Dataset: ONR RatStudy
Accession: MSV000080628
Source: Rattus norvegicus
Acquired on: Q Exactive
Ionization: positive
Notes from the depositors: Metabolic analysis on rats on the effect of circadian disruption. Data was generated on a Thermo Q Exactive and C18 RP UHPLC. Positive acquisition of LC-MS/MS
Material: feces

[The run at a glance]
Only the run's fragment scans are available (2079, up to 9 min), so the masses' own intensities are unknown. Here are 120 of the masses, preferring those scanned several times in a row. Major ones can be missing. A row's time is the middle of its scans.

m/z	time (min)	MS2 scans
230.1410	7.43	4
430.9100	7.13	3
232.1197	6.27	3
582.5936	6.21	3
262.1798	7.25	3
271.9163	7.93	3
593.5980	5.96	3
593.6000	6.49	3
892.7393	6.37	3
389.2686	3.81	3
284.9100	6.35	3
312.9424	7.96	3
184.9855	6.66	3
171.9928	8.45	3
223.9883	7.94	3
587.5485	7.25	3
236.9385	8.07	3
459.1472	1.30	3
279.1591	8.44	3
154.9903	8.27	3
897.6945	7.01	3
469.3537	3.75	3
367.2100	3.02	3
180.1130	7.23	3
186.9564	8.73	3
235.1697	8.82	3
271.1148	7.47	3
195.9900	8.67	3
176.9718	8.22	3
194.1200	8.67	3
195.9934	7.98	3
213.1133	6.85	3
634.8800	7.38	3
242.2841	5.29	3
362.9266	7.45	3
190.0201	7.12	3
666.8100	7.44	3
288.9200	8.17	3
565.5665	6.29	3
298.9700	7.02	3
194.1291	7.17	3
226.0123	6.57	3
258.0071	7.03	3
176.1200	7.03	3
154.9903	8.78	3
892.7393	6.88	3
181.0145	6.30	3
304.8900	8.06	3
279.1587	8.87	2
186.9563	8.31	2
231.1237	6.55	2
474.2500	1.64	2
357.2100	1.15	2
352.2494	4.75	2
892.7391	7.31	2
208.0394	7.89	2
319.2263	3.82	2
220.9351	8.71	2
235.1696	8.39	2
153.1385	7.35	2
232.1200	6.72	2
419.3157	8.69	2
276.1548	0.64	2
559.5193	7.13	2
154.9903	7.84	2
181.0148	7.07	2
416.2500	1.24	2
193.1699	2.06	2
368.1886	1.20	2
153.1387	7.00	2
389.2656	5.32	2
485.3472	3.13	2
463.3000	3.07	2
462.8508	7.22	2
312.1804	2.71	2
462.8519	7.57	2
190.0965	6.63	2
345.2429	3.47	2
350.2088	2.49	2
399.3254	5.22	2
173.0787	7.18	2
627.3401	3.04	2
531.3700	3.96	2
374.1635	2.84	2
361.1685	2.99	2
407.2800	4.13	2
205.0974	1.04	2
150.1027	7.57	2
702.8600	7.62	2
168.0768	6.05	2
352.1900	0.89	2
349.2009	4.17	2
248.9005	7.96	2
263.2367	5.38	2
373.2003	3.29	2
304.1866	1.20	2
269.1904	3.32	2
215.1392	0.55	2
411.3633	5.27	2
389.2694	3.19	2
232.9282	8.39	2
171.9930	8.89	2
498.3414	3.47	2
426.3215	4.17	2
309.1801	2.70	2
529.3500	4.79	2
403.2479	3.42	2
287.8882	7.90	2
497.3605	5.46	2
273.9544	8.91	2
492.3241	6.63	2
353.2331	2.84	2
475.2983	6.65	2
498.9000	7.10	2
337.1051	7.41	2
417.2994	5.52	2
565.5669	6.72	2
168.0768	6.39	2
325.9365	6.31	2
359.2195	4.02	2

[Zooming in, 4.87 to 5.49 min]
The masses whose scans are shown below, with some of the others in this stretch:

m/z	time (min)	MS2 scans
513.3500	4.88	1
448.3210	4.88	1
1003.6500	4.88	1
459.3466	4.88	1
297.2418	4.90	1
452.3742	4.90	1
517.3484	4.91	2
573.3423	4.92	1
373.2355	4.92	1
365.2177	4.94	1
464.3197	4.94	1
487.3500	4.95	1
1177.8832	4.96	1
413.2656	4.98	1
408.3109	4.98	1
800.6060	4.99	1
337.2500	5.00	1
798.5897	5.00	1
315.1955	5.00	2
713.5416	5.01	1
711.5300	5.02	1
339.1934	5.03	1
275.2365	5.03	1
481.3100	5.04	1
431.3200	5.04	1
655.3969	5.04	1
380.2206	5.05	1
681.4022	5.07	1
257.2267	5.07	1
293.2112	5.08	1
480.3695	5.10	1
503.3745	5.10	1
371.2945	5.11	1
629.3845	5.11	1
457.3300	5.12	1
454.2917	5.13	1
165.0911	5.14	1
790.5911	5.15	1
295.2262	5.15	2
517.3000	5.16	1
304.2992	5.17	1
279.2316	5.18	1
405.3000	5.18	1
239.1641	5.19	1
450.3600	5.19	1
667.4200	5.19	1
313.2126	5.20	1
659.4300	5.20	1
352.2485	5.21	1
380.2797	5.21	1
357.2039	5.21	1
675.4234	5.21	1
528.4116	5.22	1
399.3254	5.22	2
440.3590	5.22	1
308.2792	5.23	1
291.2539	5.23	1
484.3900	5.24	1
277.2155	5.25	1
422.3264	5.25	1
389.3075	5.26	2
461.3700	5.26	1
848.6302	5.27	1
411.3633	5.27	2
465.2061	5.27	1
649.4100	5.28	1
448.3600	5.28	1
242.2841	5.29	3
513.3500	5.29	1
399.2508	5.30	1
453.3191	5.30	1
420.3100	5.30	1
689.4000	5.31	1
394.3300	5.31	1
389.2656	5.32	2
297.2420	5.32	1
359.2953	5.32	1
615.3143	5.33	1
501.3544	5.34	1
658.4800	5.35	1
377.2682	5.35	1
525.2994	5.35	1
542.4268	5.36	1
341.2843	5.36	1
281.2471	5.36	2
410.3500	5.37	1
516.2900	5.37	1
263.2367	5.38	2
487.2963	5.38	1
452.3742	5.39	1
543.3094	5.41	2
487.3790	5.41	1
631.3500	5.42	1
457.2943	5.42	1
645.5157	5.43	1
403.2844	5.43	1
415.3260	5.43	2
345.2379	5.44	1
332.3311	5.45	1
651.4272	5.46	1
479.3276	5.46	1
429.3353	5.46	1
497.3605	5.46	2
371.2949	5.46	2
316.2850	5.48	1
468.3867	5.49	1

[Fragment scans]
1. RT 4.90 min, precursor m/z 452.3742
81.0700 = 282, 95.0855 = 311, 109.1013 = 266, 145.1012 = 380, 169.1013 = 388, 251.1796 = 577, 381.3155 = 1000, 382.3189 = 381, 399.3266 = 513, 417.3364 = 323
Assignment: Likely formula C27H46O4 ([M+NH4]+, ion C27H50NO4+). Estimated probability 0.90. Class: Steroids and steroid derivatives.
Fragment ions: m/z 81.0700 C6H9+ | m/z 95.0855 C7H11+ | m/z 109.1013 C8H13+ | m/z 145.1012 C11H13+ | m/z 169.1013 C13H13+ | m/z 381.3155 C27H41O+ | m/z 399.3266 C27H43O2+ (loss of 2 H2O + NH3) | m/z 417.3364 C27H45O3+ (loss of H2O + NH3)
Structure candidates for C27H46O4 [M+NH4]+, most likely first: CC(CO)CCCC(C)C1CCC2C3C(O)C=C4CC(O)CCC4(C)C3CC(O)C12C, p=0.08 | 5-Cholestene-3beta,7alpha,12alpha,25-tetrol, CC(CCCC(C)(C)O)C1CCC2C3C(O)C=C4CC(O)CCC4(C)C3CC(O)C12C, p=0.05 | not listed, p=0.87

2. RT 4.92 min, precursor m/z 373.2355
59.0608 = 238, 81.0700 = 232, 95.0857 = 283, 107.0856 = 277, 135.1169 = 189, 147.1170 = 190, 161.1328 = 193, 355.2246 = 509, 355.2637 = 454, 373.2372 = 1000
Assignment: Tentative composition C21H34NaO4+. Estimated probability 0.55.
Fragment ions: m/z 81.0700 C6H9+ | m/z 95.0857 C7H11+ | m/z 107.0856 C8H11+ | m/z 135.1169 C10H15+ | m/z 147.1170 C11H15+ | m/z 161.1328 C12H17+ | m/z 355.2246 C21H32NaO3+ (loss of H2O) | m/z 373.2372 C21H34NaO4+ precursor

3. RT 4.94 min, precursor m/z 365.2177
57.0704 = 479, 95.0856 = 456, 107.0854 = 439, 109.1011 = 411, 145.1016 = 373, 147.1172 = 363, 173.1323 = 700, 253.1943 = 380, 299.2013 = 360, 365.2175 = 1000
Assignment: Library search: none. Formula candidates: C17H33O8+, score 0.81; C18H29N4O4+, score 0.16. The first would be C17H32O8 as [M+H]+. Under C17H33O8+: fragments: 173.1323 C13H17+, 147.1172 C11H15+, 145.1016 C11H13+, 109.1011 C8H13+, 107.0854 C8H11+, 95.0856 C7H11+, 57.0704 C4H9+.

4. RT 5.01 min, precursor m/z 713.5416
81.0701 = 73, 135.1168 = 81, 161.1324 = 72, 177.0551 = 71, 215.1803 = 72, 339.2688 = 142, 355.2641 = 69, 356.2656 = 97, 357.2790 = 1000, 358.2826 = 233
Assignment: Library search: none. No confident formula. Fragments with one fitting formula: 161.1324 C12H17+, 135.1168 C10H15+, 81.0701 C6H9+.

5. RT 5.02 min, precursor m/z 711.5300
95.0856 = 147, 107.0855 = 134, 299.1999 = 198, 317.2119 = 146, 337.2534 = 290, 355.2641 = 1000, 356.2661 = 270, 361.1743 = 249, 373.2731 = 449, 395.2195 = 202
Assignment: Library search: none. No confident formula. Fragments with one fitting formula: 107.0855 C8H11+, 95.0856 C7H11+.

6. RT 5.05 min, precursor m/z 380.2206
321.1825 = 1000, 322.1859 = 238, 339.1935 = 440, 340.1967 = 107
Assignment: Tentative composition C22H31NNaO3+. Another ion of the same compound would help confirm this. Estimated probability 0.80.
Fragment ions: m/z 321.1825 C20H26NaO2+ (loss of C2H5NO) | m/z 339.1935 C20H28NaO3+ (loss of C2H3N)

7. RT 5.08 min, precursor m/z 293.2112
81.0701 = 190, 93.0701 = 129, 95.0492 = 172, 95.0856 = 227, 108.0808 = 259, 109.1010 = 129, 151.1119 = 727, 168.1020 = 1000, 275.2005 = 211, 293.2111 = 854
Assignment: Composition C18H29O3+; not identified further. Estimated probability 1.00.
Fragment ions: m/z 81.0701 C6H9+ | m/z 93.0701 C7H9+ | m/z 95.0492 C6H7O+ (loss of C12H22O2) | m/z 95.0856 C7H11+ (loss of C11H18O3) | m/z 109.1010 C8H13+ (loss of C10H16O3) | m/z 151.1119 C10H15O+ (loss of C8H14O2) | m/z 275.2005 C18H27O2+ (loss of H2O) | m/z 293.2111 C18H29O3+ precursor

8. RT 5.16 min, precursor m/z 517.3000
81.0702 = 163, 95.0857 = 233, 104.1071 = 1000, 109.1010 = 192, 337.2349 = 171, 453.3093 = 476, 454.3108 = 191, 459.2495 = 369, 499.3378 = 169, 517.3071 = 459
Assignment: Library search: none. No confident formula. Mass differences fit C6H12O6 to 337.2349. Fragments with one fitting formula: 109.1010 C8H13+, 104.1071 C5H14NO+, 95.0857 C7H11+, 81.0702 C6H9+. Possible markers: 104.1071 (choline).

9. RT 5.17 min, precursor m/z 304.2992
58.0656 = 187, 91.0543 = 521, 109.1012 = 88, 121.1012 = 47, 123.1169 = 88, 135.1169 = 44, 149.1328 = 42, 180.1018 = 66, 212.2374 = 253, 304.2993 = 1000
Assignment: Tentative composition C21H38N+. This scan alone may not settle the call. Estimated probability 0.84.
Fragment ions: m/z 58.0656 C3H8N+ | m/z 91.0543 C7H7+ | m/z 109.1012 C8H13+ (loss of C13H25N) | m/z 121.1012 C9H13+ (loss of C12H25N) | m/z 123.1169 C9H15+ (loss of C12H23N) | m/z 135.1169 C10H15+ (loss of C11H23N) | m/z 149.1328 C11H17+ (loss of C10H21N) | m/z 212.2374 C14H30N+ (loss of C7H8) | m/z 304.2993 C21H38N+ precursor
Structure candidates, most likely first: Benzododecinium, CCCCCCCCCCCC[N+](C)(C)Cc1ccccc1 as [M]+, p=0.08 | CCC1CCC2C3CCC4CC(N)CCC4(C)C3CCC12C as [M+H]+, p=0.03 | not listed, p=0.89

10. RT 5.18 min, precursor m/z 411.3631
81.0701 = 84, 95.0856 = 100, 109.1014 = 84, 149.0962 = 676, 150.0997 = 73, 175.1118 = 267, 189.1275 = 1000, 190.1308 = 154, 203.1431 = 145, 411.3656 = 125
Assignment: Tentatively CC(C)=CCCC(C)CCCC(C)=CCCC1(C)CCc2cc(C)c(C)c(C)c2O1 or a related isomer (C29H46O, [M+H]+). Estimated probability 0.51. Class: Prenol lipids.
Fragment ions: m/z 81.0701 C6H9+ | m/z 95.0856 C7H11+ | m/z 109.1014 C8H13+ | m/z 149.0962 C10H13O+ | m/z 175.1118 C12H15O+ | m/z 189.1275 C13H17O+ | m/z 203.1431 C14H19O+ | m/z 411.3656 C29H47O+ precursor
Structure candidates, most likely first: CC(C)=CCCC(C)CCCC(C)=CCCC1(C)CCc2cc(C)c(C)c(C)c2O1 as [M+H]+, p=0.09 | CC(C)=CCCC(C)CCCC(C)CCCC1(C)CCc2c(C)c(O)c(C)c(C)c2O1 as [M+H-H2O]+, p=0.06 | CC(C)=CCCC(C)CCCC(C)=CCCC1(C)CCc2c(C)cc(C)c(C)c2O1 as [M+H]+ (in silico), p=0.03 | not listed, p=0.82

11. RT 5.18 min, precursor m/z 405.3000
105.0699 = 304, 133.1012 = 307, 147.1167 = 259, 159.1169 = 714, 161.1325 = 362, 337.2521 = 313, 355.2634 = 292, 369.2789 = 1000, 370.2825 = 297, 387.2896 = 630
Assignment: Likely COC(=O)CCC(C)C1CCC2C3CC(=O)C4CC(O)CCC4(C)C3CCC12C or a close isomer (C25H40O4, [M+H]+). Estimated probability 0.88. Class: Steroids and steroid derivatives.
Fragment ions: m/z 105.0699 C8H9+ | m/z 133.1012 C10H13+ | m/z 147.1167 C11H15+ | m/z 159.1169 C12H15+ | m/z 161.1325 C12H17+ | m/z 337.2521 C24H33O+ | m/z 355.2634 C24H35O2+ | m/z 369.2789 C25H37O2+ (loss of 2 H2O) | m/z 387.2896 C25H39O3+ (loss of H2O)
Structure candidates for C25H40O4 [M+H]+, most likely first: COC(=O)CCC(C)C1CCC2C3CC(=O)C4CC(O)CCC4(C)C3CCC12C, p=0.17 | COC(=O)CCC(C)C1CCC2C3C(=O)CC4CC(O)CCC4(C)C3CCC12C, p=0.11 | COC(=O)CCC(C)C1CCC2C3CCC4CC(O)CCC4(C)C34OC4CC12C, p=0.06 | COC(=O)CCC(C)C1CCC2C3CCC4COC(=O)CCC4(C)C3CCC12C, p=0.03 | COC(=O)CCC(C)C1CCC2C3CCC4CC(=O)CCC4(C)C3CC(O)C12C, p=0.03 | not listed, p=0.60

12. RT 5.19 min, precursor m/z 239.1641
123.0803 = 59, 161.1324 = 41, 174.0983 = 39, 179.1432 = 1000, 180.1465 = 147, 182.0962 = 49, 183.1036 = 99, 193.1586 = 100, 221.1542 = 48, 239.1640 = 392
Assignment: Tentatively 3,4-Dimethyl-5-pentyl-2-furanpropanoic acid, CCCCCc1oc(CCC(=O)O)c(C)c1C or a related isomer (C14H22O3, [M+H]+). Estimated probability 0.54.
Fragment ions: m/z 123.0803 C8H11O+ (loss of C6H12O2) | m/z 161.1324 C12H17+ (loss of C2H6O3) | m/z 179.1432 C12H19O+ (loss of C2H4O2) | m/z 193.1586 C13H21O+ (loss of CH2O2) | m/z 221.1542 C14H21O2+ (loss of H2O) | m/z 239.1640 C14H23O3+ precursor
Structure candidates for C14H22O3 [M+H]+, most likely first: 3,4-Dimethyl-5-pentyl-2-furanpropanoic acid, CCCCCc1oc(CCC(=O)O)c(C)c1C, p=0.42 | not listed, p=0.58

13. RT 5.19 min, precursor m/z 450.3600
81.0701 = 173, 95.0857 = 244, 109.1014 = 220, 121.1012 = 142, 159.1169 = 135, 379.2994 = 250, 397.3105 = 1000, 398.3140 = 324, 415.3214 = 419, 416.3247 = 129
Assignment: Likely formula C27H44O4 ([M+NH4]+, ion C27H48NO4+). Estimated probability 0.88. Class: Steroids and steroid derivatives.
Fragment ions: m/z 81.0701 C6H9+ | m/z 95.0857 C7H11+ | m/z 109.1014 C8H13+ | m/z 121.1012 C9H13+ | m/z 159.1169 C12H15+ | m/z 379.2994 C27H39O+ | m/z 397.3105 C27H41O2+ (loss of 2 H2O + NH3) | m/z 415.3214 C27H43O3+ (loss of H2O + NH3)
Structure candidates for C27H44O4 [M+NH4]+, most likely first: 3beta,7alpha-Dihydroxy-5-cholestenoate, CC(CCCC(C)C1CCC2C3C(O)C=C4CC(O)CCC4(C)C3CCC12C)C(=O)O, p=0.17 | CC(CCCC(C)C1CCC2C3=CCC4CC(O)CCC4(C)C3CC(O)C21C)C(=O)O (in silico), p=0.03 | not listed, p=0.80

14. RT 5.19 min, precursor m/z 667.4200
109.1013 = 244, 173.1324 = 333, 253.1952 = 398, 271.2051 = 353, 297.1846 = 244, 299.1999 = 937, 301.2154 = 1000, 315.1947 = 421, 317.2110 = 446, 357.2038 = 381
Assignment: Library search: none. No confident formula. Fragments with one fitting formula: 173.1324 C13H17+, 109.1013 C8H13+.

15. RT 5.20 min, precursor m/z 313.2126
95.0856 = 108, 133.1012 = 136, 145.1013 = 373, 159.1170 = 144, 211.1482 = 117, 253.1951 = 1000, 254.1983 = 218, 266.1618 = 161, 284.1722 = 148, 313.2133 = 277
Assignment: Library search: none. No confident formula. Fragments with one fitting formula: 159.1170 C12H15+, 145.1013 C11H13+, 133.1012 C10H13+, 95.0856 C7H11+.

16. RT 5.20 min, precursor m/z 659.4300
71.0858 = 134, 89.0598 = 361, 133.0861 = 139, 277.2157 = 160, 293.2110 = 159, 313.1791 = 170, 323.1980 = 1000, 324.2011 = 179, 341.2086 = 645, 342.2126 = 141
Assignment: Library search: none. Formula candidates: C35H64O9P+, score 0.15. Fragments with one fitting formula: 89.0598 C4H9O2+, 71.0858 C5H11+. Possible markers: 89.0598 (polyethylene glycol unit).

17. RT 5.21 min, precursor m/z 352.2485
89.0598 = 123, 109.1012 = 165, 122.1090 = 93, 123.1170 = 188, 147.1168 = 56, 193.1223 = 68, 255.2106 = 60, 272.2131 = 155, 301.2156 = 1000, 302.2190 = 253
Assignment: Tentative composition C20H34NO4+.

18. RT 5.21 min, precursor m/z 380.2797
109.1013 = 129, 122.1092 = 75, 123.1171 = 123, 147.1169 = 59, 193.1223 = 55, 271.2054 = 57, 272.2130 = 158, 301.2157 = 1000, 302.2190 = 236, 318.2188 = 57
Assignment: Likely formula C22H34O4 ([M+NH4]+, ion C22H38NO4+). Estimated probability 0.83. Class: Prenol lipids.
Fragment ions: m/z 109.1013 C8H13+ | m/z 123.1171 C9H15+ | m/z 147.1169 C11H15+ | m/z 193.1223 C12H17O2+ (loss of C10H21NO2) | m/z 271.2054 C19H27O+ | m/z 272.2130 C19H28O+• | m/z 301.2157 C20H29O2+

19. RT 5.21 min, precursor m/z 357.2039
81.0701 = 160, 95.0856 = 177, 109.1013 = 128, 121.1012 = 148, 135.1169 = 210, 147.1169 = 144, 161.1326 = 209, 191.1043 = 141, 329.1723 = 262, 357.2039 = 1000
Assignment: Likely formula C20H30O4 ([M+Na]+, ion C20H30NaO4+). Estimated probability 0.75.
Fragment ions: m/z 81.0701 C6H9+ | m/z 95.0856 C7H11+ | m/z 109.1013 C8H13+ | m/z 121.1012 C9H13+ | m/z 135.1169 C10H15+ | m/z 147.1169 C11H15+ | m/z 161.1326 C12H17+ (loss of C8H13NaO4) | m/z 191.1043 C10H16NaO2+ (loss of C10H14O2) | m/z 329.1723 C18H26NaO4+ (loss of C2H4) | m/z 357.2039 C20H30NaO4+ precursor

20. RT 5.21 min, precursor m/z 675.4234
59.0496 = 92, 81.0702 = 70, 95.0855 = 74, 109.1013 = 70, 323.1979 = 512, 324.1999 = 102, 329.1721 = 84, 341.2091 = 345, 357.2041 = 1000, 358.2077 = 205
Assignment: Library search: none. Formula candidates: C35H64O10P+, score 0.15. Fragments with one fitting formula: 109.1013 C8H13+, 95.0855 C7H11+, 81.0702 C6H9+, 59.0496 C3H7O+.

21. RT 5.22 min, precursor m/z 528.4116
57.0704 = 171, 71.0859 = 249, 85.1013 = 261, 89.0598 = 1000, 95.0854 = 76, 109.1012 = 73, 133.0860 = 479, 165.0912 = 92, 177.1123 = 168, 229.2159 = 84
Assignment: Tentatively CCCCCCCCCCOCCOCCOCCOCCOCCOCCOCCOCCO or a related isomer (C26H54O9, [M+NH4]+). Estimated probability 0.68. Class: Organooxygen compounds.
Fragment ions: m/z 57.0704 C4H9+ | m/z 71.0859 C5H11+ | m/z 85.1013 C6H13+ | m/z 89.0598 C4H9O2+ | m/z 95.0854 C7H11+ | m/z 109.1012 C8H13+ | m/z 133.0860 C6H13O3+ | m/z 165.0912 C10H13O2+ | m/z 177.1123 C8H17O4+ | m/z 229.2159 C14H29O2+

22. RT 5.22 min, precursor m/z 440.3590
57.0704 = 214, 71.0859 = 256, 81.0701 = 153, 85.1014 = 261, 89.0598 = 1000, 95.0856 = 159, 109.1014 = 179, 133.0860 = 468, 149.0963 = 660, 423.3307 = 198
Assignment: Likely formula C22H46O7 ([M+NH4]+, ion C22H50NO7+). Estimated probability 0.93. Class: Organooxygen compounds. This scan alone may not settle the call.
Fragment ions: m/z 57.0704 C4H9+ | m/z 71.0859 C5H11+ | m/z 81.0701 C6H9+ | m/z 85.1014 C6H13+ | m/z 89.0598 C4H9O2+ | m/z 95.0856 C7H11+ | m/z 109.1014 C8H13+ | m/z 133.0860 C6H13O3+ | m/z 149.0963 C10H13O+ | m/z 423.3307 C22H47O7+ (loss of NH3)
Structure candidates for C22H46O7 [M+NH4]+, most likely first: CCCCCCCCCCOCCOCCOCCOCCOCCOCCO, p=0.41 | CC(C)CCCCCCCOCCOCCOCCOCCOCCOCCO, p=0.05 | not listed, p=0.54

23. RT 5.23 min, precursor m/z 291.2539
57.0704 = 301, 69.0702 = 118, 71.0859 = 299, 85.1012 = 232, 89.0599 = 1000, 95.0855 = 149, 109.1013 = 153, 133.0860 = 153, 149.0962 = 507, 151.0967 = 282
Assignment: Tentatively 2-[2-(2-decoxyethoxy)ethoxy]ethanol, CCCCCCCCCCOCCOCCOCCO or a related isomer (C16H34O4, [M+H]+). Estimated probability 0.57. Class: Organooxygen compounds.
Fragment ions: m/z 57.0704 C4H9+ | m/z 69.0702 C5H9+ | m/z 71.0859 C5H11+ | m/z 85.1012 C6H13+ | m/z 95.0855 C7H11+ | m/z 109.1013 C8H13+ | m/z 151.0967 C6H15O4+ (loss of C10H20)

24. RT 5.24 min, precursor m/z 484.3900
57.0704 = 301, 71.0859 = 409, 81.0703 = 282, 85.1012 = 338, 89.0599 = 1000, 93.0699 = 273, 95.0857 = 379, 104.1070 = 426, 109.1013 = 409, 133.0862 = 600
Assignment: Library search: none. No confident formula. Fragments with one fitting formula: 109.1013 C8H13+, 104.1070 C5H14NO+, 95.0857 C7H11+, 93.0699 C7H9+, 89.0599 C4H9O2+, 85.1012 C6H13+, 81.0703 C6H9+, 71.0859 C5H11+, 57.0704 C4H9+. Possible markers: 104.1070 (choline), 89.0599 (polyethylene glycol unit).

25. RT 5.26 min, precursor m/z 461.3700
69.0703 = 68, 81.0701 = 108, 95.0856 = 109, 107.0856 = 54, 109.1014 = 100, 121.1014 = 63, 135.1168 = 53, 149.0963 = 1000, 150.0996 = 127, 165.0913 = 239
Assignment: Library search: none. Formula candidates: C23H49N4O5+, score 0.13. Fragments with one fitting formula: 135.1168 C10H15+, 121.1014 C9H13+, 109.1014 C8H13+, 107.0856 C8H11+, 95.0856 C7H11+, 81.0701 C6H9+, 69.0703 C5H9+.

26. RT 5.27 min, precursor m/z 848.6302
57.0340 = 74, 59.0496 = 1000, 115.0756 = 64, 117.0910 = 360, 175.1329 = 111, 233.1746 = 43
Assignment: [M+NH4]+ of C42H86O15, probably CC(O)COC(C)COC(C)COC(C)COC(C)COC(C)COC(C)COC(C)COC(C)COC(C)COC(C)COC(C)COC(C)COC(C)CO. Estimated probability 0.78. Class: Organooxygen compounds.
Fragment ions: m/z 57.0340 C3H5O+ | m/z 59.0496 C3H7O+ | m/z 115.0756 C6H11O2+ | m/z 117.0910 C6H13O2+ | m/z 175.1329 C9H19O3+ | m/z 233.1746 C12H25O4+
Structure candidates for C42H86O15 [M+NH4]+, most likely first: CC(O)COC(C)COC(C)COC(C)COC(C)COC(C)COC(C)COC(C)COC(C)COC(C)COC(C)COC(C)COC(C)COC(C)CO, p=0.78 | not listed, p=0.22

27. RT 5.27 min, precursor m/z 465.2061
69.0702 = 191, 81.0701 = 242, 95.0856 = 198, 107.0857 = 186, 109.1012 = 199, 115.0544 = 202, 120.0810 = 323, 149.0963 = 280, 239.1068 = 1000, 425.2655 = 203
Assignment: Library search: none. Formula candidates: C19H33N2O11+, score 0.10. Fragments with one fitting formula: 120.0810 C8H10N+, 115.0544 C9H7+, 109.1012 C8H13+, 107.0857 C8H11+, 95.0856 C7H11+, 81.0701 C6H9+, 69.0702 C5H9+. Possible markers: 120.0810 (phenylalanine immonium).

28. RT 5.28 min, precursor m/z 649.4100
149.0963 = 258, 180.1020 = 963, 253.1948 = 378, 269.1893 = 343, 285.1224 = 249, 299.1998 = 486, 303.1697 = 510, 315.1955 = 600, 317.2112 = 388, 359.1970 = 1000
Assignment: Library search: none. No confident formula.

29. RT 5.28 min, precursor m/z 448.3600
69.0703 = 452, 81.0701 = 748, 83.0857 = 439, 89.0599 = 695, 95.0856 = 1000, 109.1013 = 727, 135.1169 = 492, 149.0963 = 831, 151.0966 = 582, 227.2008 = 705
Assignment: Tentatively Diglyceryl monooleate, CCCCCCCCC=CCCCCCCCC(=O)OCC(O)COCC(O)CO or a related isomer (C24H46O6, [M+NH4]+). Estimated probability 0.51. Class: Glycerolipids.
Fragment ions: m/z 69.0703 C5H9+ | m/z 81.0701 C6H9+ | m/z 83.0857 C6H11+ | m/z 95.0856 C7H11+ | m/z 109.1013 C8H13+ | m/z 135.1169 C10H15+ | m/z 149.0963 C10H13O+ | m/z 151.0966 C6H15O4+ | m/z 227.2008 C14H27O2+
Structure candidates for C24H46O6 [M+NH4]+, most likely first: Diglyceryl monooleate, CCCCCCCCC=CCCCCCCCC(=O)OCC(O)COCC(O)CO, p=0.28 | [2-(2,3-dihydroxypropoxy)-3-hydroxypropyl] octadec-9-enoate, CCCCCCCCC=CCCCCCCCC(=O)OCC(CO)OCC(O)CO, p=0.09 | CCCCCCCCC=CCCCCCCCC(=O)OC(CO)COCC(O)CO, p=0.06 | not listed, p=0.57

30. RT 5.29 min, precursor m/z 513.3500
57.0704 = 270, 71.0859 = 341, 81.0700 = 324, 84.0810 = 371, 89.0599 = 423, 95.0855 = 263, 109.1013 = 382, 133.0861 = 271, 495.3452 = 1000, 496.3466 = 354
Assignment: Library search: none. No confident formula. Fragments with one fitting formula: 109.1013 C8H13+, 95.0855 C7H11+, 89.0599 C4H9O2+, 84.0810 C5H10N+, 81.0700 C6H9+, 71.0859 C5H11+, 57.0704 C4H9+. Possible markers: 89.0599 (polyethylene glycol unit), 84.0810 (lysine or pipecolate immonium).

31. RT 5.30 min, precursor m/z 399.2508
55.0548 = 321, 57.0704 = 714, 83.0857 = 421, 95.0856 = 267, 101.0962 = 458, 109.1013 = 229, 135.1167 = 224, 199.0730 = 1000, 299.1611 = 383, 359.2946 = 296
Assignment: [M+H]+ of C18H39O7P; best candidate, uncertain: Tri(butoxyethyl)phosphate, CCCCOCCOP(=O)(OCCOCCCC)OCCOCCCC. Estimated probability 0.67.
Fragment ions: m/z 55.0548 C4H7+ | m/z 57.0704 C4H9+ | m/z 83.0857 C6H11+ | m/z 95.0856 C7H11+ | m/z 101.0962 C6H13O+ | m/z 109.1013 C8H13+ | m/z 135.1167 C10H15+ | m/z 199.0730 C6H16O5P+ | m/z 299.1611 C12H28O6P+ (loss of C6H12O)
Structure candidates for C18H39O7P [M+H]+, most likely first: Tri(butoxyethyl)phosphate, CCCCOCCOP(=O)(OCCOCCCC)OCCOCCCC, p=0.67 | tris[2-(2-methylpropoxy)ethyl] phosphate, CC(C)COCCOP(=O)(OCCOCC(C)C)OCCOCC(C)C, p=0.03 | tris(2-butan-2-yloxyethyl) phosphate, CCC(C)OCCOP(=O)(OCCOC(C)CC)OCCOC(C)CC, p=0.03 | not listed, p=0.27

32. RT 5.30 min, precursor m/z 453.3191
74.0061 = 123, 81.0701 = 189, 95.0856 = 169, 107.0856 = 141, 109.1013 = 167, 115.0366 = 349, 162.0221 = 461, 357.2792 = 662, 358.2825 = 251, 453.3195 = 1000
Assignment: Tentative composition C24H46NaO6+. This scan alone may not settle the call. Estimated probability 0.76.
Fragment ions: m/z 81.0701 C6H9+ | m/z 95.0856 C7H11+ | m/z 107.0856 C8H11+ | m/z 109.1013 C8H13+ | m/z 115.0366 C3H8NaO3+ | m/z 357.2792 C24H37O2+ | m/z 453.3195 C24H46NaO6+ precursor

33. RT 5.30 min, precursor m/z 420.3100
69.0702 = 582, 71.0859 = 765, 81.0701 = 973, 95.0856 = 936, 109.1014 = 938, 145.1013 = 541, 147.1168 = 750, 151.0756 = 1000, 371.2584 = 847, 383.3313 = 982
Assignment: Likely formula C25H38O4 ([M+NH4]+, ion C25H42NO4+). Estimated probability 0.85. Class: Steroids and steroid derivatives.
Fragment ions: m/z 69.0702 C5H9+ | m/z 71.0859 C5H11+ | m/z 81.0701 C6H9+ | m/z 95.0856 C7H11+ | m/z 109.1014 C8H13+ | m/z 145.1013 C11H13+ | m/z 147.1168 C11H15+ | m/z 151.0756 C9H11O2+ | m/z 371.2584 C24H35O3+

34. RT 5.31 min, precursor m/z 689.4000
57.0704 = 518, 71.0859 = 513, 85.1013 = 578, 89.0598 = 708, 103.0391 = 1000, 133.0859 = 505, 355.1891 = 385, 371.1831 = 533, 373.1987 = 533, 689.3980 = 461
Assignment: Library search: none. No confident formula. Fragments with one fitting formula: 103.0391 C4H7O3+, 89.0598 C4H9O2+, 85.1013 C6H13+, 71.0859 C5H11+, 57.0704 C4H9+. Possible markers: 89.0598 (polyethylene glycol unit).

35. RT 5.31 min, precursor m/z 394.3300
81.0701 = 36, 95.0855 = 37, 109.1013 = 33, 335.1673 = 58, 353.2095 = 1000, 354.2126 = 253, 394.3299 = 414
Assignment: Tentative composition C22H45NNaO3+. Another ion of the same compound would help confirm this. Some main peaks are unassigned, so the spectrum may be mixed.

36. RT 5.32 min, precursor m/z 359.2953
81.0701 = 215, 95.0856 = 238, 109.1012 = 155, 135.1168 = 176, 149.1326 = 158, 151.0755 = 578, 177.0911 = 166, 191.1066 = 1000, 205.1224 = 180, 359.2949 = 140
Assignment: Tentatively Lithocholic acid, CC(CCC(=O)O)C1CCC2C3CCC4CC(O)CCC4(C)C3CCC12C or a related isomer (C24H40O3, [M+H-H2O]+). Estimated probability 0.58. Class: Steroids and steroid derivatives.
Fragment ions: m/z 81.0701 C6H9+ | m/z 95.0856 C7H11+ | m/z 109.1012 C8H13+ | m/z 135.1168 C10H15+ | m/z 149.1326 C11H17+ | m/z 151.0755 C9H11O2+ | m/z 177.0911 C11H13O2+ (loss of C13H26) | m/z 191.1066 C12H15O2+ (loss of C12H24) | m/z 205.1224 C13H17O2+ (loss of C11H22) | m/z 359.2949 C24H39O2+ precursor

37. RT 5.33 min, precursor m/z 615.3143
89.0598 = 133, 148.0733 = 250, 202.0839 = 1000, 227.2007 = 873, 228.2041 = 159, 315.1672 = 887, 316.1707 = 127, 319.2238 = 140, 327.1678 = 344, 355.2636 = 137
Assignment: Likely formula C33H44N4O6 ([M+Na]+, ion C33H44N4NaO6+). Estimated probability 0.72.
Fragment ions: m/z 148.0733 C7H11NNaO+ | m/z 202.0839 C10H13NNaO2+ | m/z 227.2007 C14H27O2+ | m/z 355.2636 C24H35O2+

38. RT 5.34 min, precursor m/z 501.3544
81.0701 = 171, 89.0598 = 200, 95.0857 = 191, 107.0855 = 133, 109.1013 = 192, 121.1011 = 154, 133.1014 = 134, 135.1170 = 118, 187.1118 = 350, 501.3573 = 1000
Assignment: Tentative composition C31H49O5+. This scan alone may not settle the call. Estimated probability 0.61.
Fragment ions: m/z 81.0701 C6H9+ | m/z 95.0857 C7H11+ | m/z 107.0855 C8H11+ | m/z 109.1013 C8H13+ | m/z 121.1011 C9H13+ | m/z 133.1014 C10H13+ | m/z 135.1170 C10H15+ | m/z 187.1118 C13H15O+ | m/z 501.3573 C31H49O5+ precursor

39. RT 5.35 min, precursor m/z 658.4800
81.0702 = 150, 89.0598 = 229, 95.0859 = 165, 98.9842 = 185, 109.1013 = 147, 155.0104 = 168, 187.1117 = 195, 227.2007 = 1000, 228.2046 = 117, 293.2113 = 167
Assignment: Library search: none. No confident formula. Fragments with one fitting formula: 109.1013 C8H13+, 95.0859 C7H11+, 89.0598 C4H9O2+, 81.0702 C6H9+. Possible markers: 89.0598 (polyethylene glycol unit).

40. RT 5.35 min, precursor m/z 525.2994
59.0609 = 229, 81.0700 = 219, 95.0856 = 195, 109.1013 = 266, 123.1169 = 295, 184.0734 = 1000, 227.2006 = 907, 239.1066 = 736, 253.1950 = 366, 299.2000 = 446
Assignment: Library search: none. Formula candidates: C27H45N2O6S+, score 0.70; C35H41O4+, score 0.23. Under C27H45N2O6S+: fragments: 299.2000 C20H27O2+, 253.1950 C19H25+, 227.2006 C14H27O2+, 123.1169 C9H15+, 109.1013 C8H13+, 95.0856 C7H11+, 81.0700 C6H9+, 59.0609 C2H7N2+.

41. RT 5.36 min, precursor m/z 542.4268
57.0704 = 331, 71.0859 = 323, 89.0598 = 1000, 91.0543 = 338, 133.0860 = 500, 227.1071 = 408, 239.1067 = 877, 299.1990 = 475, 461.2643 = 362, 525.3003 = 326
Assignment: Tentatively CCCCCCCCCCCOCCOCCOCCOCCOCCOCCOCCOCCO or a related isomer (C27H56O9, [M+NH4]+). Estimated probability 0.51. Class: Organooxygen compounds. This scan alone may not settle the call.
Fragment ions: m/z 57.0704 C4H9+ | m/z 71.0859 C5H11+ | m/z 89.0598 C4H9O2+ | m/z 91.0543 C7H7+ | m/z 133.0860 C6H13O3+
Structure candidates for C27H56O9 [M+NH4]+, most likely first: CCCCCCCCCCCOCCOCCOCCOCCOCCOCCOCCOCCO, p=0.37 | not listed, p=0.63

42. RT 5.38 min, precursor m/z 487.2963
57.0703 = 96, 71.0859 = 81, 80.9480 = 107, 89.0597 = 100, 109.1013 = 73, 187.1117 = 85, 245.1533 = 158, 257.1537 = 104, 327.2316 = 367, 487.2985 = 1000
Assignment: Tentative composition C26H44N2NaO3S+. Another ion of the same compound would help confirm this. Estimated probability 0.74.
Fragment ions: m/z 57.0703 C4H9+ | m/z 71.0859 C5H11+ | m/z 109.1013 C8H13+ | m/z 187.1117 C13H15O+ | m/z 245.1533 C16H21O2+ | m/z 487.2985 C26H44N2NaO3S+ precursor

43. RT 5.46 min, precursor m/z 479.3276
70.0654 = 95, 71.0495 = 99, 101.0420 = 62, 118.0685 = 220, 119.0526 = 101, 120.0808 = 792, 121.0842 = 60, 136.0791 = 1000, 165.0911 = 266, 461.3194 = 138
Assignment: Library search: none. No confident formula. Mass differences fit H2O to 461.3194. Fragments with one fitting formula: 120.0808 C8H10N+, 71.0495 C4H7O+, 70.0654 C4H8N+. Possible markers: 120.0808 (phenylalanine immonium).

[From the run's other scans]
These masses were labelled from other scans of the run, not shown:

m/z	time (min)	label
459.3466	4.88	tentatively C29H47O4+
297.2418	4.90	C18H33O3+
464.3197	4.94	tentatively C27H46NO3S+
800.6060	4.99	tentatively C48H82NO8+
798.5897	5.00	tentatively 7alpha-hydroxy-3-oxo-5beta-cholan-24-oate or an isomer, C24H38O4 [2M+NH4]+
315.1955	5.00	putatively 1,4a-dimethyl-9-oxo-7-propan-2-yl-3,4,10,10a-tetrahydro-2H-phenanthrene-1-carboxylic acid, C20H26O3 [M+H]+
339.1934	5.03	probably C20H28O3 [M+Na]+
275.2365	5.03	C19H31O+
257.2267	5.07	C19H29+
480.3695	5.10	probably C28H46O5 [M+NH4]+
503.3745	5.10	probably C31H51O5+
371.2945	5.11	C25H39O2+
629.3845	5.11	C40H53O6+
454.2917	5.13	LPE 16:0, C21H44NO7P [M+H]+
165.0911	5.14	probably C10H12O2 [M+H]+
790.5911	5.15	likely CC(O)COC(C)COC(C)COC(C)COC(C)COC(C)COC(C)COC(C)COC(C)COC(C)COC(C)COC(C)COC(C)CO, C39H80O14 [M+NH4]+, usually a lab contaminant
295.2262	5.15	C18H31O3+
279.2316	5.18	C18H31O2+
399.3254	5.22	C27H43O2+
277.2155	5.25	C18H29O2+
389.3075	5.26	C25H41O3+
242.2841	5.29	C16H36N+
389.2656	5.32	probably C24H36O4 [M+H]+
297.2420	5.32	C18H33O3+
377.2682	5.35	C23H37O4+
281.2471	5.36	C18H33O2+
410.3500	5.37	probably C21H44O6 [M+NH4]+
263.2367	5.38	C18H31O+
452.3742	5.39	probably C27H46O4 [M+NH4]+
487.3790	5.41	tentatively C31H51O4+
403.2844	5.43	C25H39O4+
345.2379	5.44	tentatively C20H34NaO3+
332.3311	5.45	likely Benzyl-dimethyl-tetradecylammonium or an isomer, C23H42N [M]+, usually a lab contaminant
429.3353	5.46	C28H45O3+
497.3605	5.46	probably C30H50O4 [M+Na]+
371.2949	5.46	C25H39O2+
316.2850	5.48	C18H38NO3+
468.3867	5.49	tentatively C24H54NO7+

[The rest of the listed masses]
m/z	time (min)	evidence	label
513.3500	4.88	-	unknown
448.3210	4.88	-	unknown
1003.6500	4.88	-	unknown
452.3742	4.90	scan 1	probably C27H46O4 [M+NH4]+
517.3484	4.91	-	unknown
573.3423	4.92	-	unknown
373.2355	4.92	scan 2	tentatively C21H34NaO4+
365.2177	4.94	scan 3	unknown
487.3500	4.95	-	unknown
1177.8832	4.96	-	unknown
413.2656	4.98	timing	probably [M+Na]+ of the molecule that gives 798.5897 (tentatively 7alpha-hydroxy-3-oxo-5beta-cholan-24-oate or an isomer)
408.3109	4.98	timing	probably [M+NH4]+ of the molecule that gives 798.5897 (tentatively 7alpha-hydroxy-3-oxo-5beta-cholan-24-oate or an isomer)
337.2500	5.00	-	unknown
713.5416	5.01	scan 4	unknown
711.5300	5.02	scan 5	unknown
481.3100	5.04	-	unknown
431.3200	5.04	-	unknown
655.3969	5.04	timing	probably [2M+Na]+ of the molecule that gives 339.1934 (C20H28O3)
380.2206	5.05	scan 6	tentatively C22H31NNaO3+
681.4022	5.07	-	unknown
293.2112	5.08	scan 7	C18H29O3+
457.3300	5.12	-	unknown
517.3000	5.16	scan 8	unknown
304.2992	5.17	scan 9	tentatively C21H38N+
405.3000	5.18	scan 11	likely COC(=O)CCC(C)C1CCC2C3CC(=O)C4CC(O)CCC4(C)C3CCC12C or an isomer, C25H40O4 [M+H]+
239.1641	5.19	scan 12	tentatively 3,4-Dimethyl-5-pentyl-2-furanpropanoic acid or an isomer, C14H22O3 [M+H]+
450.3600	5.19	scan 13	probably C27H44O4 [M+NH4]+
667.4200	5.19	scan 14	unknown
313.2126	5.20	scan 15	unknown
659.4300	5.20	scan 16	unknown
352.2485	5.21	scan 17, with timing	probably [M+NH4]+ of the molecule that gives 357.2039 (C20H30O4)
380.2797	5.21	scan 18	probably C22H34O4 [M+NH4]+
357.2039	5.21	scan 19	probably C20H30O4 [M+Na]+
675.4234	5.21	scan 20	unknown
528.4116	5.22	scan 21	tentatively CCCCCCCCCCOCCOCCOCCOCCOCCOCCOCCOCCO or an isomer, C26H54O9 [M+NH4]+, usually a lab contaminant
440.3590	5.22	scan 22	probably C22H46O7 [M+NH4]+
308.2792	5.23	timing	probably [M+NH4]+ of the molecule that gives 291.2539 (tentatively 2-[2-(2-decoxyethoxy)ethoxy]ethanol or an isomer), usually a lab contaminant
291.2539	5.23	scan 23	tentatively 2-[2-(2-decoxyethoxy)ethoxy]ethanol or an isomer, C16H34O4 [M+H]+, usually a lab contaminant
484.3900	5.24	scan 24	unknown
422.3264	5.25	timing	probably [M+NH4]+ of the molecule that gives 405.3000 (C25H40O4)
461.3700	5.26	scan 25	unknown
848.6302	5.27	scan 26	likely CC(O)COC(C)COC(C)COC(C)COC(C)COC(C)COC(C)COC(C)COC(C)COC(C)COC(C)COC(C)COC(C)COC(C)CO, C42H86O15 [M+NH4]+, usually a lab contaminant
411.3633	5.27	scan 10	tentatively CC(C)=CCCC(C)CCCC(C)=CCCC1(C)CCc2cc(C)c(C)c(C)c2O1 or an isomer, C29H46O [M+H]+
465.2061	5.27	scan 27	unknown
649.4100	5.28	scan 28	unknown
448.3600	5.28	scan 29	tentatively Diglyceryl monooleate or an isomer, C24H46O6 [M+NH4]+
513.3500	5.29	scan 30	unknown
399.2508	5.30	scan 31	tentatively Tri(butoxyethyl)phosphate, C18H39O7P [M+H]+, usually a lab contaminant
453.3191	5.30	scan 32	tentatively C24H46NaO6+
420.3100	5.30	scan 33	probably C25H38O4 [M+NH4]+
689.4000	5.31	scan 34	unknown
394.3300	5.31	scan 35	tentatively C22H45NNaO3+ (the spectrum may be mixed)
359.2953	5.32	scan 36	tentatively Lithocholic acid or an isomer, C24H40O3 [M+H-H2O]+
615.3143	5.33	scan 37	probably C33H44N4O6 [M+Na]+
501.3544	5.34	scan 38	tentatively C31H49O5+
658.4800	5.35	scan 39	unknown
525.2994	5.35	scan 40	unknown
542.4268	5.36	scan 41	tentatively CCCCCCCCCCCOCCOCCOCCOCCOCCOCCOCCOCCO or an isomer, C27H56O9 [M+NH4]+, usually a lab contaminant
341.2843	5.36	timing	probably [M+H-2H2O]+ of the molecule that gives 359.2953 (tentatively Lithocholic acid or an isomer)
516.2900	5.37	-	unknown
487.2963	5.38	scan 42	tentatively C26H44N2NaO3S+
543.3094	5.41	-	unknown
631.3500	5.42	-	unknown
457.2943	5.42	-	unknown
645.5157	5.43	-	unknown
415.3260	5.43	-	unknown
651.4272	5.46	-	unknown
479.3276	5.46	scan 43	unknown

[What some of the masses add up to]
- At 5.00 min, 3 masses probably come from one molecule, tentatively 7alpha-hydroxy-3-oxo-5beta-cholan-24-oate or an isomer (C24H38O4): 798.5897 [2M+NH4]+, 413.2656 [M+Na]+ and 408.3109 [M+NH4]+.
- At 5.03 min, 2 masses probably come from one molecule, C20H28O3: 339.1934 [M+Na]+ and 655.3969 [2M+Na]+.
- At 5.18 min, 2 masses probably come from one molecule, likely COC(=O)CCC(C)C1CCC2C3CC(=O)C4CC(O)CCC4(C)C3CCC12C or an isomer (C25H40O4): 405.3000 [M+H]+ and 422.3264 [M+NH4]+.
- At 5.21 min, 2 masses probably come from one molecule, C20H30O4: 357.2039 [M+Na]+ and 352.2485 [M+NH4]+.
- At 5.23 min, 2 masses probably come from one molecule, tentatively 2-[2-(2-decoxyethoxy)ethoxy]ethanol or an isomer (C16H34O4), usually a lab contaminant: 291.2539 [M+H]+ and 308.2792 [M+NH4]+.
- At 5.32 min, 2 masses probably come from one molecule, tentatively Lithocholic acid or an isomer (C24H40O3): 359.2953 [M+H-H2O]+ and 341.2843 [M+H-2H2O]+.